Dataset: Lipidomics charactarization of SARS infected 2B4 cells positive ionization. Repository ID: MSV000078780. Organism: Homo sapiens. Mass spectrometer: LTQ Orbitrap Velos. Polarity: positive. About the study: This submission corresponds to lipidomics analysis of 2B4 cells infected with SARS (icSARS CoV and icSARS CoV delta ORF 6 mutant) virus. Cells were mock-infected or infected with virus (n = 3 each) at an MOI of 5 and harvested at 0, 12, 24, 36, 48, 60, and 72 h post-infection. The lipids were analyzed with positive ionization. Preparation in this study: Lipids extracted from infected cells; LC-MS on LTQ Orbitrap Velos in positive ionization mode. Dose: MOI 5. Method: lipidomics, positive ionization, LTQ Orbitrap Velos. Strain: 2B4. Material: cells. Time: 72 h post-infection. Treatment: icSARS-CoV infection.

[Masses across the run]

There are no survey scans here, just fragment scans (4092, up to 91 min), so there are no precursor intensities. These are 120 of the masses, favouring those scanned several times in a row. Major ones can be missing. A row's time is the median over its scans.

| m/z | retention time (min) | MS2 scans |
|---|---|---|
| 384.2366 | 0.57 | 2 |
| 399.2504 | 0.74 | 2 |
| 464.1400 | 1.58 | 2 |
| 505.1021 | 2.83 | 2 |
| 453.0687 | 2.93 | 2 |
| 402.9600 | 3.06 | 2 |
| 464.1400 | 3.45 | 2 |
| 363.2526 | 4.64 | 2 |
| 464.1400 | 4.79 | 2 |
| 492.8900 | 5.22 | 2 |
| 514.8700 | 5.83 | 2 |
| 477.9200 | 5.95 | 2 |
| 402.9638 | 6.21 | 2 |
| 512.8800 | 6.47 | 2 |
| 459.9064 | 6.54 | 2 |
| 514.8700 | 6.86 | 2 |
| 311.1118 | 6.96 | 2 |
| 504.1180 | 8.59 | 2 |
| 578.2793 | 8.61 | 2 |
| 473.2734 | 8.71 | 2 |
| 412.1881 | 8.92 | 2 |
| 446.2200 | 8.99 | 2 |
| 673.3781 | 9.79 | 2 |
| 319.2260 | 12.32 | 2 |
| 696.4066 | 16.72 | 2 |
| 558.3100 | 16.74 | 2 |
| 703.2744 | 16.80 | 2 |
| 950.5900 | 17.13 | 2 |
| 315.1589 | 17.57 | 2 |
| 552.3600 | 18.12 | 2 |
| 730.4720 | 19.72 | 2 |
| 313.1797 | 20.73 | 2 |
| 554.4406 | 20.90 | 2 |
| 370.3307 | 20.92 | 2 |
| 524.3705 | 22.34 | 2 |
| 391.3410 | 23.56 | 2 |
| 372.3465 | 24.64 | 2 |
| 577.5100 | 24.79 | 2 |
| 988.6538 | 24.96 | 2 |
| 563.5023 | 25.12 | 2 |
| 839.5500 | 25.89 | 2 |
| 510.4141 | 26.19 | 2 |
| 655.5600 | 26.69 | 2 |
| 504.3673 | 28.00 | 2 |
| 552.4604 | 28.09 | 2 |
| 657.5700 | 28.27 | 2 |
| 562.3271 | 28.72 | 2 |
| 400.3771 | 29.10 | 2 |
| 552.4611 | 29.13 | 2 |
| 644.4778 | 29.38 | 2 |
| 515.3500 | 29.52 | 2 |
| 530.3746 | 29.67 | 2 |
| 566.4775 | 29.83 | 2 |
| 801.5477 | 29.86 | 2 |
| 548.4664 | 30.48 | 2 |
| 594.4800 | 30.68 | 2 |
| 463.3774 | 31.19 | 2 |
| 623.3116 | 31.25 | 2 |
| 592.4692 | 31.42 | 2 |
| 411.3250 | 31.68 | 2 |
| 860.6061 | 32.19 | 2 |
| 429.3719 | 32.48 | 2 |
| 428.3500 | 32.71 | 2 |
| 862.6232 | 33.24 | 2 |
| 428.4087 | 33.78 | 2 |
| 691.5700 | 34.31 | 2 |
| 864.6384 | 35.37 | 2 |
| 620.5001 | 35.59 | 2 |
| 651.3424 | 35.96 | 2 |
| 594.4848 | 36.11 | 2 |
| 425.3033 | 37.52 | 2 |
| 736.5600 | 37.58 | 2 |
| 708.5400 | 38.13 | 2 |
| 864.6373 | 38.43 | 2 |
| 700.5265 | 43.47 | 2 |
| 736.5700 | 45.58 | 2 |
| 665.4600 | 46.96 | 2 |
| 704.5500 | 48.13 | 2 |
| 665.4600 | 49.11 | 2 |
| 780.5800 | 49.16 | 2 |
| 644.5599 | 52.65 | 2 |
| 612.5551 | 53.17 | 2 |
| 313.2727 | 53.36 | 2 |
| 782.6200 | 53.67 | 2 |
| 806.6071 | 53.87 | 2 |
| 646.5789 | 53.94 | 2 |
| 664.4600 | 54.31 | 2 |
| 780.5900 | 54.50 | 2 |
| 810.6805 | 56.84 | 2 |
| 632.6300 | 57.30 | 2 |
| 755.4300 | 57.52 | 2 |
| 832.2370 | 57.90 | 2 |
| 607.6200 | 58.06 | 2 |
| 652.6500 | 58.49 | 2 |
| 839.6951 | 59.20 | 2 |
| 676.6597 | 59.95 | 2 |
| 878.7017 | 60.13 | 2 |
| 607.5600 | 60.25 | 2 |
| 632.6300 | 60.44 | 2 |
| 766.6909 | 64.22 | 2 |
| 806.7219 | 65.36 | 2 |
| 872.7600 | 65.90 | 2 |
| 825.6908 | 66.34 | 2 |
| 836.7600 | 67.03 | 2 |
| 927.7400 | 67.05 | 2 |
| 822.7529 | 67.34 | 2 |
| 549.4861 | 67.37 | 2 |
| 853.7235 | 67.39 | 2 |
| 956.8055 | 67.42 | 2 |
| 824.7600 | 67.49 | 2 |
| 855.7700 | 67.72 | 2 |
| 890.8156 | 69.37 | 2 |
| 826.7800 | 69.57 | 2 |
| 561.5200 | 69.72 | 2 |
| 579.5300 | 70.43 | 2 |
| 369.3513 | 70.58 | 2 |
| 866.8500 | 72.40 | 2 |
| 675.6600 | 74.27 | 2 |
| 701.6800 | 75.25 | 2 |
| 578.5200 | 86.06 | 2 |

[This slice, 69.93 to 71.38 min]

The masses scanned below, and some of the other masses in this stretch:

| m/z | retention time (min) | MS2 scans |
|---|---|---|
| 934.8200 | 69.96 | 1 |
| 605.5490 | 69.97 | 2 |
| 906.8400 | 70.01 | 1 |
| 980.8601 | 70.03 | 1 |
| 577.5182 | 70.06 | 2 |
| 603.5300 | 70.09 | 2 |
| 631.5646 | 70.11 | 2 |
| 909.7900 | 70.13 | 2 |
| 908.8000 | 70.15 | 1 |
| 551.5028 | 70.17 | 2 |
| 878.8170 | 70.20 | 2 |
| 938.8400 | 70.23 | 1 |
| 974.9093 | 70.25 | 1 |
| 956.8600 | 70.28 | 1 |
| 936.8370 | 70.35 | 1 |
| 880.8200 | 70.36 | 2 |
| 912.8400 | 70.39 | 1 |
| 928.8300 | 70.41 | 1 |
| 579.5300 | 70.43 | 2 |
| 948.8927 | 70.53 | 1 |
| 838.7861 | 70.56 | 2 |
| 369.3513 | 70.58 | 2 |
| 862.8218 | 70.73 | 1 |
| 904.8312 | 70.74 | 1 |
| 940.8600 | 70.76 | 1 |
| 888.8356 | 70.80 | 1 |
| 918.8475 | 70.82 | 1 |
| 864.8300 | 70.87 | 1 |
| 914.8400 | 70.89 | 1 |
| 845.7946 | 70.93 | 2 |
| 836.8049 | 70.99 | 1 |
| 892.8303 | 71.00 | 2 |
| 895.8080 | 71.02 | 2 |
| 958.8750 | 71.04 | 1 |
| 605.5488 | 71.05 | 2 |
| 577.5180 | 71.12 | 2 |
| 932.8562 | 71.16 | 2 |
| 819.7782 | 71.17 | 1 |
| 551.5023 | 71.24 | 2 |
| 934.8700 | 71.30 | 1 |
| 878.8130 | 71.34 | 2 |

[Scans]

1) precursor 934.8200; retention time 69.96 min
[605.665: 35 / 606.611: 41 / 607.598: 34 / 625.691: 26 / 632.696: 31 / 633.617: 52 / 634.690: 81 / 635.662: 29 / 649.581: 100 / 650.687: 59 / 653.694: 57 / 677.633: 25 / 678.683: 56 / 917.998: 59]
Tentative composition C61H108NO5+.

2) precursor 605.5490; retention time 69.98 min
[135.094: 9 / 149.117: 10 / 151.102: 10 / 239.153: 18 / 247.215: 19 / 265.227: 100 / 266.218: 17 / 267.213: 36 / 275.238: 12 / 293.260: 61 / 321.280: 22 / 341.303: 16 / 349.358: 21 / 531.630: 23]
The ion is C39H73O4+. A better scan would help confirm this. Some main peaks are unassigned, so the spectrum may be mixed.

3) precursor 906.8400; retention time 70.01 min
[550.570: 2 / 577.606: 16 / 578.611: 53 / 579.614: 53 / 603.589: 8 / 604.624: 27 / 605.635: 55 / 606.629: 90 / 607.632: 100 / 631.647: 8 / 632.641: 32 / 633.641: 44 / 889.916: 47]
Tentative composition C57H110NO6+. The selected precursor is its M+2 isotope peak.

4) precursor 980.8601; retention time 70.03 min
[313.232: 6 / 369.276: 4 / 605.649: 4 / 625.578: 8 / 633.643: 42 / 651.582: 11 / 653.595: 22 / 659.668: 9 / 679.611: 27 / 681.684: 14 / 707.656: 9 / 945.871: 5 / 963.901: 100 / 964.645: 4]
Tentative composition C63H114NO6+. A better scan would help confirm this.

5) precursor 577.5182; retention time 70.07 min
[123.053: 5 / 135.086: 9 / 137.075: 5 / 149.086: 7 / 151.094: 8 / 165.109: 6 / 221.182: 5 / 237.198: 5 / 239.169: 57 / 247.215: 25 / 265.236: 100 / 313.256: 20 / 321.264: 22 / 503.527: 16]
The ion is C37H69O4+. A better scan would help confirm this. Some main peaks are unassigned, so the spectrum may be mixed.

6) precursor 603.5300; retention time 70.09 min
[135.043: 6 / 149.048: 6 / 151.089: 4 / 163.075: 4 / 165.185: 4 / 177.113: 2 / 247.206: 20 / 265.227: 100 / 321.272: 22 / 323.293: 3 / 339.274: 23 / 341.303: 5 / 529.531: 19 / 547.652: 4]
Neutral losses: C2H2O3 to 529.531. Ranked ion formulas (unconfirmed): C34H71N2O6+, score 0.19. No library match.

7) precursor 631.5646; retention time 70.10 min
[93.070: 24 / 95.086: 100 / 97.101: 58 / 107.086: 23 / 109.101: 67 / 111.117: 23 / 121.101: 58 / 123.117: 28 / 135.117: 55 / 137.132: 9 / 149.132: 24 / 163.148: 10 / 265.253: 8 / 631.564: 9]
The ion is C41H75O4+.
Peak formulas, by exact mass:
  93.070 C7H9+
  95.086 C7H11+
  97.101 C7H13+
  107.086 C8H11+
  109.101 C8H13+
  111.117 C8H15+
  121.101 C9H13+
  123.117 C9H15+
  135.117 C10H15+
  137.132 C10H17+
  149.132 C11H17+
  163.148 C12H19+
  265.253 C18H33O+
  631.564 precursor

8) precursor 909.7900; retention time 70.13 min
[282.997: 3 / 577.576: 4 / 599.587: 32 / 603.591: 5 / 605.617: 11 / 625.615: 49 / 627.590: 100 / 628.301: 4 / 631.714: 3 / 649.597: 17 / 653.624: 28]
Ion C57H106NaO6+, likely [M+Na]+ of C57H106O6; structure open. A better scan would help confirm this.
Peak formulas, by exact mass:
  627.590 C39H79O5+
  653.624 C45H81O2+

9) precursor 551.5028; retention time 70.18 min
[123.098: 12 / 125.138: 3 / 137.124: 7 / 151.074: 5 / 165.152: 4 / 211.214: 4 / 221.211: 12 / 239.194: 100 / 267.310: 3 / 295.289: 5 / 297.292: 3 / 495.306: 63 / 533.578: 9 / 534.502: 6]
The ion is C35H67O4+. A better scan would help confirm this.

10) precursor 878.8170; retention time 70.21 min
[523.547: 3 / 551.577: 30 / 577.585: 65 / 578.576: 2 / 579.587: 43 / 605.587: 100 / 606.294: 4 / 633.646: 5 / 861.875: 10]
Tentative composition C55H108NO6+.
Peak formulas, by exact mass:
  551.577 C37H75O2+
  605.587 C40H77O3+

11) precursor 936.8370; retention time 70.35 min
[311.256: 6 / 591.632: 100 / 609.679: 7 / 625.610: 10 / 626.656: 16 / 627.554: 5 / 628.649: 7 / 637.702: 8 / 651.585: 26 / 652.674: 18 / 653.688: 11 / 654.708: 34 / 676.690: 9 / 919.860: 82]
Tentative composition C61H110NO5+. A better scan would help confirm this.

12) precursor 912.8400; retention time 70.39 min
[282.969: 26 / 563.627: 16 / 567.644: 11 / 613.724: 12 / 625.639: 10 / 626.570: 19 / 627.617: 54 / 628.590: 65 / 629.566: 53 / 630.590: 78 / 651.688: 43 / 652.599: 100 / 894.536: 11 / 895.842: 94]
Tentative composition C59H110NO5+. A better scan would help confirm this.

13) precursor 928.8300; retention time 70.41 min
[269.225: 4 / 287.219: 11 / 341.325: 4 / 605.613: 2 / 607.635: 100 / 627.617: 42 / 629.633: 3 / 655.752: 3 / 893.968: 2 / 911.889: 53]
Tentative composition C59H110NO6+.

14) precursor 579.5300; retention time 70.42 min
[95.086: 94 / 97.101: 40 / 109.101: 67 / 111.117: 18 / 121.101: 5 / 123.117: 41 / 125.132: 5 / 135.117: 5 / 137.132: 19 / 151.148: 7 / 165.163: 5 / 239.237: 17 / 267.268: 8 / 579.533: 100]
Tentative composition C37H71O4+.
Peak formulas, by exact mass:
  95.086 C7H11+
  97.101 C7H13+
  109.101 C8H13+
  111.117 C8H15+
  121.101 C9H13+
  123.117 C9H15+
  125.132 C9H17+
  135.117 C10H15+
  137.132 C10H17+
  151.148 C11H19+
  165.163 C12H21+
  239.237 C16H31O+
  267.268 C18H35O+
  579.533 precursor

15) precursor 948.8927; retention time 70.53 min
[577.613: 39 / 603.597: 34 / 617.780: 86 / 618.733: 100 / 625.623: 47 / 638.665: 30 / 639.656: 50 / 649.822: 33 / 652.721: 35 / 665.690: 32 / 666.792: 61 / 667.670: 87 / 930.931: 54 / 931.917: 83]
Tentative composition C60H118NO6+.

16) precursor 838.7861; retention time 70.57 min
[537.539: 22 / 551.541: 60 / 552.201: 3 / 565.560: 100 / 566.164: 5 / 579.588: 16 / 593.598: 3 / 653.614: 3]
Tentative composition C52H104NO6+. A better scan would help confirm this.

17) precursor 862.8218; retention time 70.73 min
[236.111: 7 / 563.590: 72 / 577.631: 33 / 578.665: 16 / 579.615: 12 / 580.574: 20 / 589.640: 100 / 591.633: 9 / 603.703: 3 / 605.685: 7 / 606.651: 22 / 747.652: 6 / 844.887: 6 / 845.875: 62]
Tentative composition C55H108NO5+. A better scan would help confirm this.

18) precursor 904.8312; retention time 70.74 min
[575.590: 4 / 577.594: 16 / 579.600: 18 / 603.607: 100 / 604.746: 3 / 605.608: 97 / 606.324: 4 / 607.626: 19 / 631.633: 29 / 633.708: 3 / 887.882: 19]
Tentative composition C57H110NO6+.
Peak formulas, by exact mass:
  603.607 C41H79O2+

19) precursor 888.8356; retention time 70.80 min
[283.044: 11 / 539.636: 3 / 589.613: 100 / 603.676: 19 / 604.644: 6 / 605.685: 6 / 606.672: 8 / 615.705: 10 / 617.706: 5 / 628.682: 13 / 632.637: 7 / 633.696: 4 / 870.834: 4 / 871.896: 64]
Tentative composition C57H110NO5+.

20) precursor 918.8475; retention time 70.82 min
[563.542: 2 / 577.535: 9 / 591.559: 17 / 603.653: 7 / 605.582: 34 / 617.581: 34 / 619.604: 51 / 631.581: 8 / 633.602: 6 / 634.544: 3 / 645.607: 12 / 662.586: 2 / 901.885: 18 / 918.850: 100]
The ion is C58H112NO6+. A better scan would help confirm this.

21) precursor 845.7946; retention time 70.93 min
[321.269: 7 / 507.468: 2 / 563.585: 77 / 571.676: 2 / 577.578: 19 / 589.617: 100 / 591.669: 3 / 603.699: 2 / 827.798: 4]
Tentative composition C55H105O5+. A better scan would help confirm this.

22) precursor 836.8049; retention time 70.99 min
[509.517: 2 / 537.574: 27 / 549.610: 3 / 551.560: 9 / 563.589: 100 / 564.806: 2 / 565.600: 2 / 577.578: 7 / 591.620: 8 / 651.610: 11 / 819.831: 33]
Tentative composition C53H106NO5+. A better scan would help confirm this.

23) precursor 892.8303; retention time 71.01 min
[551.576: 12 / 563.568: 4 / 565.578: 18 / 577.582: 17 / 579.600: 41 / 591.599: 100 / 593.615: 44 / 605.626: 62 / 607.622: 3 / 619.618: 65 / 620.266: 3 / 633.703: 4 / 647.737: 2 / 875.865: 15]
Tentative composition C56H110NO6+.

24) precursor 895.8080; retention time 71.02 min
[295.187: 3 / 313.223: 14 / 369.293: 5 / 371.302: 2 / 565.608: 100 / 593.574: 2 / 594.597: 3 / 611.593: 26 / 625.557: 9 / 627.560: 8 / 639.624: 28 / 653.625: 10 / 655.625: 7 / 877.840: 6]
The ion is C59H107O5+. A better scan would help confirm this.

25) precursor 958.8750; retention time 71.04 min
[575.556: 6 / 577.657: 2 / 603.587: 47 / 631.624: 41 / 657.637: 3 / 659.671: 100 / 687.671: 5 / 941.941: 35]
Tentative composition C61H116NO6+. A better scan would help confirm this.
Peak formulas, by exact mass:
  659.671 C45H87O2+

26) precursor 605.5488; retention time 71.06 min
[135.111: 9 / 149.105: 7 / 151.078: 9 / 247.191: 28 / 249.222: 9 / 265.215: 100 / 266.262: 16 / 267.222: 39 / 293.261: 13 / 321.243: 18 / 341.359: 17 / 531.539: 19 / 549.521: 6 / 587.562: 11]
Ion C39H73O4+, likely [M+H-H2O]+ of C39H74O5; structure open. A better scan would help confirm this.
Peak formulas, by exact mass:
  247.191 C13H27O4+
  249.222 C17H29O+
  265.215 C17H29O2+
  321.243 C20H33O3+

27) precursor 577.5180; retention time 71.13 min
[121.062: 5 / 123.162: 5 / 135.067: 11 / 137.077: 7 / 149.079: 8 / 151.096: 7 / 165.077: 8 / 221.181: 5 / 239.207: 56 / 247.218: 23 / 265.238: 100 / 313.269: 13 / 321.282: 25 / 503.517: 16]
The ion is C37H69O4+. A better scan would help confirm this. Some main peaks are unassigned, so the spectrum may be mixed.

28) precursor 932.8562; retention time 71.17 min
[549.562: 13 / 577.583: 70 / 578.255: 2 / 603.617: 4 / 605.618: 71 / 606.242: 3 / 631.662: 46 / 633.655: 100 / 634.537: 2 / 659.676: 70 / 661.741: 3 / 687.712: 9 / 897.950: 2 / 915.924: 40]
Tentative composition C59H114NO6+.

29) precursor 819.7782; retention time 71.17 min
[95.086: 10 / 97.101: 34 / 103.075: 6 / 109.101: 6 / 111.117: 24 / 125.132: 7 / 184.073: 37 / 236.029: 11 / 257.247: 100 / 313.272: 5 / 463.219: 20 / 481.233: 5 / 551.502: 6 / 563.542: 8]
Low-mass fragments fit 125.132 C9H17+, 111.117 C8H15+, 109.101 C8H13+, 103.075 C5H11O2+, 97.101 C7H13+, 95.086 C7H11+. No formula scored well. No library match.

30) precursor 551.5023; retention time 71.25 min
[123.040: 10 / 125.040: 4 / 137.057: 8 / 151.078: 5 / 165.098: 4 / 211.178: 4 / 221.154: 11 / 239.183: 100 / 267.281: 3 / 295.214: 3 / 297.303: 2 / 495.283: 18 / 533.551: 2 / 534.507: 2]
The ion is C35H67O4+. A better scan would help confirm this.

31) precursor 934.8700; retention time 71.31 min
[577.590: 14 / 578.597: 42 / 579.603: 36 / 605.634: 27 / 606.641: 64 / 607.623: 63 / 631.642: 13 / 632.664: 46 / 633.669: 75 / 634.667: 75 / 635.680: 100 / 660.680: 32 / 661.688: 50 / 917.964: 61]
The ion is C59H114NO6+. The selected precursor is its M+2 isotope peak.

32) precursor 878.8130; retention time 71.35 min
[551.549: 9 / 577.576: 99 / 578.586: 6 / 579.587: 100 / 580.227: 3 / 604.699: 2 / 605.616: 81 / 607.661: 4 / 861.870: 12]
Tentative composition C55H108NO6+. A better scan would help confirm this.

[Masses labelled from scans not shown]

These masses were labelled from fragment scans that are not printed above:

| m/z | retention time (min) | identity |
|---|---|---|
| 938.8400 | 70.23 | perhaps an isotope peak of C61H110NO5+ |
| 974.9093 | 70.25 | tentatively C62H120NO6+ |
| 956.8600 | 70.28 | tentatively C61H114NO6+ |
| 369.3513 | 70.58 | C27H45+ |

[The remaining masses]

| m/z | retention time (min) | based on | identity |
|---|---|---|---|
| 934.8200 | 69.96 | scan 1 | tentatively C61H108NO5+ |
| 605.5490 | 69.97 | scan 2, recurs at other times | probably C39H73O4+ (the spectrum may be mixed) (perhaps background, or a peak's tail) |
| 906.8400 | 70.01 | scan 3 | perhaps an isotope peak of C57H110NO6+ |
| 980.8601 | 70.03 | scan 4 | tentatively C63H114NO6+ |
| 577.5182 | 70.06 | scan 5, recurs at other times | probably C37H69O4+ (the spectrum may be mixed) (perhaps background, or a peak's tail) |
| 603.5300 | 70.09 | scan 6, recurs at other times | unknown (perhaps background, or a peak's tail) |
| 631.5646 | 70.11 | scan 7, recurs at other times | C41H75O4+ (perhaps background, or a peak's tail) |
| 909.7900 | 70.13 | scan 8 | probably C57H106O6 [M+Na]+ |
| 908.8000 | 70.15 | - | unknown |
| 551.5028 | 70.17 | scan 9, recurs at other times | probably C35H67O4+ (perhaps background, or a peak's tail) |
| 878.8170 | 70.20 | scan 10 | tentatively C55H108NO6+ |
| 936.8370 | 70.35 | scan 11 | tentatively C61H110NO5+ |
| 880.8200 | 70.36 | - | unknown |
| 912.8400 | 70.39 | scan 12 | tentatively C59H110NO5+ |
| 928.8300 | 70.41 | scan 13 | tentatively C59H110NO6+ |
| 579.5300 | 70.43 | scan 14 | tentatively C37H71O4+ |
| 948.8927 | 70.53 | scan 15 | tentatively C60H118NO6+ |
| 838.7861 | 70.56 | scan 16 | tentatively C52H104NO6+ |
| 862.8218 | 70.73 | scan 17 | tentatively C55H108NO5+ |
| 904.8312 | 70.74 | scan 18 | tentatively C57H110NO6+ |
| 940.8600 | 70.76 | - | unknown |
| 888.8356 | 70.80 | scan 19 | tentatively C57H110NO5+ |
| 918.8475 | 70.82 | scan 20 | probably C58H112NO6+ |
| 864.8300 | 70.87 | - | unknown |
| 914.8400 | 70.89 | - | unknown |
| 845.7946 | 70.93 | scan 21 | tentatively C55H105O5+ |
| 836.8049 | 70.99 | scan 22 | tentatively C53H106NO5+ |
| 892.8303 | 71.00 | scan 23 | tentatively C56H110NO6+ |
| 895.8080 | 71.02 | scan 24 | probably C59H107O5+ |
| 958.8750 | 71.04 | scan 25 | tentatively C61H116NO6+ |
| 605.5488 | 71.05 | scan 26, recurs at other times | probably C39H74O5 [M+H-H2O]+ (perhaps background, or a peak's tail) |
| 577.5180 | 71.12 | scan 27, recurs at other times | probably C37H69O4+ (the spectrum may be mixed) (perhaps background, or a peak's tail) |
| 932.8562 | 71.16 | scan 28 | tentatively C59H114NO6+ |
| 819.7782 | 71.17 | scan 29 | unknown |
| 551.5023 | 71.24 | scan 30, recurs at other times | probably C35H67O4+ (perhaps background, or a peak's tail) |
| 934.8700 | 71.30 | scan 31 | perhaps an isotope peak of C59H114NO6+ |
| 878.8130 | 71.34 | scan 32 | tentatively C55H108NO6+ |